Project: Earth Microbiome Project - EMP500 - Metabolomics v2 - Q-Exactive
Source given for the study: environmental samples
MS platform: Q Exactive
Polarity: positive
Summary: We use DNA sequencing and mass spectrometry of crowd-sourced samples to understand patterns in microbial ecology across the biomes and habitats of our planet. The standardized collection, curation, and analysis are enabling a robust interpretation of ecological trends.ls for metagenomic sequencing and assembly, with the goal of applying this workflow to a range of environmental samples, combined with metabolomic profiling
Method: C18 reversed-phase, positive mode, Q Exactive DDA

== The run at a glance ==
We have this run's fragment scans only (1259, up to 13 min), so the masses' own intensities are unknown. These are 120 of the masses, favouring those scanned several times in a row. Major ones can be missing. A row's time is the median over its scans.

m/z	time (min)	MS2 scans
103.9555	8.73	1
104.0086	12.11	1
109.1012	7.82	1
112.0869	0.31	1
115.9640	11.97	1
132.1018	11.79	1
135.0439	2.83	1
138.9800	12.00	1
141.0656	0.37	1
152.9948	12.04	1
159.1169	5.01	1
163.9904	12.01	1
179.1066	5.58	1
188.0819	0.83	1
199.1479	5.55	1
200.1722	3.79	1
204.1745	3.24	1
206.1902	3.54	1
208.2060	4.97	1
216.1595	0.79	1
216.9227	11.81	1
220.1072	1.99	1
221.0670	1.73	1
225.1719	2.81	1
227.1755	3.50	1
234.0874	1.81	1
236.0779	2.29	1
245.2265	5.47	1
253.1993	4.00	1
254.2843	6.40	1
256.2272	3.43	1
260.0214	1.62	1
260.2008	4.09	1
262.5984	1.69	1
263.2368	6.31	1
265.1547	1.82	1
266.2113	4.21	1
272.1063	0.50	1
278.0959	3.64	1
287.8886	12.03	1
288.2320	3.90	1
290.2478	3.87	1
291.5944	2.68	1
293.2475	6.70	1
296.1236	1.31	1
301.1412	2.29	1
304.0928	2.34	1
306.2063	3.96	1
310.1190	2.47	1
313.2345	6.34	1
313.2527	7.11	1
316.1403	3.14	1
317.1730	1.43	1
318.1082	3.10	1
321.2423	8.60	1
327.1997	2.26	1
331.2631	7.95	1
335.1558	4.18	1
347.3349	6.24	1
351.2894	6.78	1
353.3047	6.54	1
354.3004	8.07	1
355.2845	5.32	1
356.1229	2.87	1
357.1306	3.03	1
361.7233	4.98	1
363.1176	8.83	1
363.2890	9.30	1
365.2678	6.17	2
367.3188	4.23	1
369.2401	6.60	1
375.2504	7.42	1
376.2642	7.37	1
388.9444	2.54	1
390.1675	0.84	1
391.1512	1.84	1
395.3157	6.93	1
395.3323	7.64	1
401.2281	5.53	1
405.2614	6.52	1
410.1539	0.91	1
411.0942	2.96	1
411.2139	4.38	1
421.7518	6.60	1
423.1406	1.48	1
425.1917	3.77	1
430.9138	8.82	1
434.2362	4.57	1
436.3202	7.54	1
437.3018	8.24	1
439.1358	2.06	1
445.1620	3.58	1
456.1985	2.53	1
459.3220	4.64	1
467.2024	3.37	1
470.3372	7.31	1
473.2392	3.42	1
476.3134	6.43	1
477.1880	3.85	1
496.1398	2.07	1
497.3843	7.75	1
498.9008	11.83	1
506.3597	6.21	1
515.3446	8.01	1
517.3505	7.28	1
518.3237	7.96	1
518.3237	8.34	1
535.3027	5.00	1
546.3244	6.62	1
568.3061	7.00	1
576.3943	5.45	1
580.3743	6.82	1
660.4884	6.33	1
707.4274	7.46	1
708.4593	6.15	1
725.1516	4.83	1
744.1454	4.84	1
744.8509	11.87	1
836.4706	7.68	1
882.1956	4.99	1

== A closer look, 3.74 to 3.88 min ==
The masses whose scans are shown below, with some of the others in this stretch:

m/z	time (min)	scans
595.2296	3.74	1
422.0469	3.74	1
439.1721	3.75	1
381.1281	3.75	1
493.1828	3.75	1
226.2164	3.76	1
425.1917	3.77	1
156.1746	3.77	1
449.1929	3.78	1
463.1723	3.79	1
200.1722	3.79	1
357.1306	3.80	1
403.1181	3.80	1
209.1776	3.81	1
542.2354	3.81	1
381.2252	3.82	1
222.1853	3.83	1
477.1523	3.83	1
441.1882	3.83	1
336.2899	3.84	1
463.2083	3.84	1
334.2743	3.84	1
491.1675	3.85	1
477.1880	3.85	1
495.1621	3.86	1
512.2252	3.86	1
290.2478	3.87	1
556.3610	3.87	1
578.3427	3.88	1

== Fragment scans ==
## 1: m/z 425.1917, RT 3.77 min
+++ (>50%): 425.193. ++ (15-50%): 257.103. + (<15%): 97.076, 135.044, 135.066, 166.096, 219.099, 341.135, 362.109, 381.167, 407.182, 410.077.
Tentative composition C20H29N2O8+. Another ion of the same compound would help confirm this.

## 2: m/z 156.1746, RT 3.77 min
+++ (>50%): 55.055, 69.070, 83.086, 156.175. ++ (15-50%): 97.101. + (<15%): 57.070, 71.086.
Ion formula C10H22N+; adduct and structure open. (p = 1.00). Likely class: Organonitrogen compounds.
Annotated peaks:
  m/z 156.175 precursor
  m/z 97.101 C7H13+ (C3H9N lost)
  m/z 83.086 C6H11+ (C4H11N lost)
  m/z 71.086 C5H11+ (C5H11N lost)
  m/z 69.070 C5H9+ (C5H13N lost)
  m/z 57.070 C4H9+ (C6H13N lost)
  m/z 55.055 C4H7+

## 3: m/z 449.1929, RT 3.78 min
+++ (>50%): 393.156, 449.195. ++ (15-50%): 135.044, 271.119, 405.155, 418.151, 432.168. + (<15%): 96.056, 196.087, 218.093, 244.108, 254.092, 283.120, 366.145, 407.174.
Likely formula C23H24N6O4 ([M+H]+, ion C23H25N6O4+). (p = 0.83).
Annotated peaks:
  m/z 449.195 precursor
  m/z 432.168 C23H22N5O4+ (NH3 lost)
  m/z 418.151 C22H20N5O4+ (CH5N lost)
  m/z 405.155 C22H21N4O4+ (CH4N2 lost)
  m/z 393.156 C21H21N4O4+ (C2H4N2 lost)
  m/z 366.145 C20H20N3O4+ (C3H5N3 lost)
  m/z 283.120 C15H15N4O2+
  m/z 271.119 C14H15N4O2+
  m/z 254.092 C14H12N3O2+
  m/z 244.108 C13H14N3O2+
  m/z 218.093 C11H12N3O2+
  m/z 196.087 C12H10N3+
  m/z 135.044 C8H7O2+
  m/z 96.056 C4H6N3+

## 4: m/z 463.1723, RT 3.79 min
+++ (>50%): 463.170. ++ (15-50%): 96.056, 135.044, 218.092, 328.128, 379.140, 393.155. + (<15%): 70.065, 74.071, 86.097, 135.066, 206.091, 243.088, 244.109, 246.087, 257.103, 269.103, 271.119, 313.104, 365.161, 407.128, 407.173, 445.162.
Tentative composition C23H23N6O5+. (p = 0.59).
Annotated peaks:
  m/z 463.170 precursor
  m/z 445.162 C23H21N6O4+ (H2O lost)
  m/z 393.155 C21H21N4O4+ (C2H2N2O lost)
  m/z 379.140 C20H19N4O4+ (C3H4N2O lost)
  m/z 365.161 C20H21N4O3+ (C3H2N2O2 lost)
  m/z 328.128 C15H16N6O3+•
  m/z 313.104 C14H13N6O3+
  m/z 271.119 C14H15N4O2+
  m/z 269.103 C14H13N4O2+
  m/z 257.103 C13H13N4O2+
  m/z 246.087 C12H12N3O3+
  m/z 243.088 C12H11N4O2+
  m/z 218.092 C11H12N3O2+
  m/z 135.066 C6H7N4+
  m/z 135.044 C8H7O2+
  m/z 96.056 C4H6N3+
  m/z 86.097 C5H12N+
  m/z 70.065 C4H8N+

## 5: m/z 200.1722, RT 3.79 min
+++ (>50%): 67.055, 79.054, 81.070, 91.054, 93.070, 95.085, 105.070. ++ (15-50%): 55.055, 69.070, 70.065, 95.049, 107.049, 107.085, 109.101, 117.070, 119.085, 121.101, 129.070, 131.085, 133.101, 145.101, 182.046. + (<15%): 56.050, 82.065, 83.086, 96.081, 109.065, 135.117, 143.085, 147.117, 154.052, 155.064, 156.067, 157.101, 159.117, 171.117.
No confident formula. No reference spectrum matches.

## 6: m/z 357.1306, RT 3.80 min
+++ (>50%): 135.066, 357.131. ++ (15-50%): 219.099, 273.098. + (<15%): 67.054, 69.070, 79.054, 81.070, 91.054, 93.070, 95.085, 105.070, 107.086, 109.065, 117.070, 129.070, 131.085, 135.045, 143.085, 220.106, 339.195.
Tentative composition C18H22NaO6+. Another ion of the same compound would help confirm this.

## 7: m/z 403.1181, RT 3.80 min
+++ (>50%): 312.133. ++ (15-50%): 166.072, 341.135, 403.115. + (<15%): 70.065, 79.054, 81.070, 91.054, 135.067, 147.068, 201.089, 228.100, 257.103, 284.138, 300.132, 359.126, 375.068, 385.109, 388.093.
Fragments with one fitting formula: 166.072 C6H8N5O+, 135.067 C6H7N4+, 91.054 C7H7+, 79.054 C6H7+. Formula candidates: C17H19N6O4S+, score 0.49. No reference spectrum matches.

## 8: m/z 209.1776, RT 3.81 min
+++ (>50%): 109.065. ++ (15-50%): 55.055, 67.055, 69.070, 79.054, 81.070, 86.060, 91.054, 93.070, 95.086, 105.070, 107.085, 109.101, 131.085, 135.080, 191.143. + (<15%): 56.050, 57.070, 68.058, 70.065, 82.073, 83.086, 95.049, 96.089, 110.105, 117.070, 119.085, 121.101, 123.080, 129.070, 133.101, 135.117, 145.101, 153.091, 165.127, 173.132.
Fragments with one fitting formula: 165.127 C11H17O+, 135.117 C10H15+, 70.065 C4H8N+. No confident formula. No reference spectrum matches.

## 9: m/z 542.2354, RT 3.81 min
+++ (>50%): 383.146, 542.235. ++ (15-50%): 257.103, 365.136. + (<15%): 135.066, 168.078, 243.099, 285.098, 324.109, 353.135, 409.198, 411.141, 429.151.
Fragments with one fitting formula: 135.066 C6H7N4+. Formula candidates: C25H32N7O7+, score 0.15. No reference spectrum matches.

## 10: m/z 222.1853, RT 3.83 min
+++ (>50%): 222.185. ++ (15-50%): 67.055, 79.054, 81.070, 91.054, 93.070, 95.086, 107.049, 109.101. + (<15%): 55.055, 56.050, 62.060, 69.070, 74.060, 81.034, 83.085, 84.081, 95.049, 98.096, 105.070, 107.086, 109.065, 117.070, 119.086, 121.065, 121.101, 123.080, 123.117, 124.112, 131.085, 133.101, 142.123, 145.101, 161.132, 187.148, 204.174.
Ion formula C14H24NO+; adduct and structure open. (p = 0.99).
Annotated peaks:
  m/z 222.185 precursor
  m/z 204.174 C14H22N+ (H2O lost)
  m/z 187.148 C14H19+ (H2O + NH3 lost)
  m/z 161.132 C12H17+ (C2H7NO lost)
  m/z 145.101 C11H13+
  m/z 142.123 C8H16NO+ (C6H8 lost)
  m/z 133.101 C10H13+ (C4H11NO lost)
  m/z 124.112 C8H14N+ (C6H10O lost)
  m/z 123.117 C9H15+ (C5H9NO lost)
  m/z 123.080 C8H11O+ (C6H13N lost)
  m/z 121.101 C9H13+
  m/z 121.065 C8H9O+
  m/z 119.086 C9H11+
  m/z 117.070 C9H9+
  m/z 109.101 C8H13+
  m/z 109.065 C7H9O+
  m/z 107.086 C8H11+
  m/z 107.049 C7H7O+
  m/z 105.070 C8H9+
  m/z 98.096 C6H12N+
  m/z 95.086 C7H11+
  m/z 95.049 C6H7O+
  m/z 93.070 C7H9+
  m/z 91.054 C7H7+
  m/z 84.081 C5H10N+
  m/z 83.085 C6H11+
  m/z 81.070 C6H9+
  m/z 81.034 C5H5O+
  m/z 79.054 C6H7+
  m/z 74.060 C3H8NO+
  m/z 69.070 C5H9+
  m/z 67.055 C5H7+
  m/z 62.060 C2H8NO+
  m/z 56.050 C3H6N+
  m/z 55.055 C4H7+

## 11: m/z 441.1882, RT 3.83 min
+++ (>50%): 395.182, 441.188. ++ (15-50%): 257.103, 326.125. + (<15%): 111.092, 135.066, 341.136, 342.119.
Neutral losses: CH2O2 to 395.182. Formula candidates: C21H25N6O5+, score 0.77. Top candidate: [M+H]+ of C21H24N6O5. Assuming C21H25N6O5+: fragment formulas: 395.182 C20H23N6O3+, 342.119 C16H16N5O4+, 341.136 C16H17N6O3+, 326.125 C16H16N5O3+, 257.103 C13H13N4O2+, 135.066 C6H7N4+, 111.092 C6H11N2+. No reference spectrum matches.

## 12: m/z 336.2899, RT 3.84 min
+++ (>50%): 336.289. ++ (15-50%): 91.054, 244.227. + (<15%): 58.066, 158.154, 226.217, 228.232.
Likely formula C21H38NO2 ([M]+, ion C21H38NO2+). (p = 0.94). Likely class: Benzene and substituted derivatives.
Candidates for C21H38NO2 [M]+, with the chance of each:
  C[N+](C)(CCCCCCCCCCC(O)CO)Cc1ccccc1 (in silico), p=0.18
  not listed, p=0.82
Annotated peaks:
  m/z 336.289 precursor
  m/z 244.227 C14H30NO2+ (C7H8 lost)
  m/z 228.232 C14H30NO+
  m/z 226.217 C14H28NO+
  m/z 158.154 C9H20NO+
  m/z 91.054 C7H7+
  m/z 58.066 C3H8N+

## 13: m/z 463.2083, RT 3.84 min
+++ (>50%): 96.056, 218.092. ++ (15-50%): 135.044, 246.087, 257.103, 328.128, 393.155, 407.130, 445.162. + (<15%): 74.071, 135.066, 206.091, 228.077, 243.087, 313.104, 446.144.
Fragments with one fitting formula: 135.066 C6H7N4+, 96.056 C4H6N3+, 74.071 C2H8N3+. No confident formula. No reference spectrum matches.

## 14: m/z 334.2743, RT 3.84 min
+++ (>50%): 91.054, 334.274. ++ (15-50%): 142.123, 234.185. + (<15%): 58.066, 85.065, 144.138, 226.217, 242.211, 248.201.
Ion formula C21H36NO2+; adduct and structure open. (p = 0.97).
Annotated peaks:
  m/z 334.274 precursor
  m/z 248.201 C16H26NO+ (C5H10O lost)
  m/z 242.211 C14H28NO2+ (C7H8 lost)
  m/z 234.185 C15H24NO+
  m/z 226.217 C14H28NO+
  m/z 144.138 C8H18NO+
  m/z 142.123 C8H16NO+
  m/z 91.054 C7H7+
  m/z 85.065 C5H9O+
  m/z 58.066 C3H8N+

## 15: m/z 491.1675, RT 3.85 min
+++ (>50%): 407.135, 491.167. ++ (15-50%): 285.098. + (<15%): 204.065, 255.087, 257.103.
No confident formula. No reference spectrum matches.

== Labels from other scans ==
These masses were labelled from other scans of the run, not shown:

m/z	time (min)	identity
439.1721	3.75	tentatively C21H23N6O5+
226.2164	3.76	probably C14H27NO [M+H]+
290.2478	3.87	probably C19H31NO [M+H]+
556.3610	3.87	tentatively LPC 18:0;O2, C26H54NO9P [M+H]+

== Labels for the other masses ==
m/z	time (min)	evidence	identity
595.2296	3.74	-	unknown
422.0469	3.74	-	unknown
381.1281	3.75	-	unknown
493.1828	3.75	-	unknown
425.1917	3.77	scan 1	tentatively C20H29N2O8+
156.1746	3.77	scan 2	C10H22N+
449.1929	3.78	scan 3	probably C23H24N6O4 [M+H]+
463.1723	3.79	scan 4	tentatively C23H23N6O5+
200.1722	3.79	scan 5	unknown
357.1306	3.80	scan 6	tentatively C18H22NaO6+
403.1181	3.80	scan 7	unknown
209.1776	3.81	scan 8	unknown
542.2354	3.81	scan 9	unknown
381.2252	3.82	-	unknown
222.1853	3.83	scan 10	C14H24NO+
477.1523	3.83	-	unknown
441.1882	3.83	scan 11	unknown
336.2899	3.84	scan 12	probably C21H38NO2 [M]+
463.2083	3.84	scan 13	unknown
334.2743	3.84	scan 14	C21H36NO2+
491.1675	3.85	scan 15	unknown
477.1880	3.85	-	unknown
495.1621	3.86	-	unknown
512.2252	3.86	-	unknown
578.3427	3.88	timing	probably [M+Na]+ of the molecule that gives 556.3610 (tentatively LPC 18:0;O2)

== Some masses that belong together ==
- At 3.87 min, 2 masses probably come from one molecule, tentatively LPC 18:0;O2 (C26H54NO9P): 556.3610 [M+H]+ and 578.3427 [M+Na]+.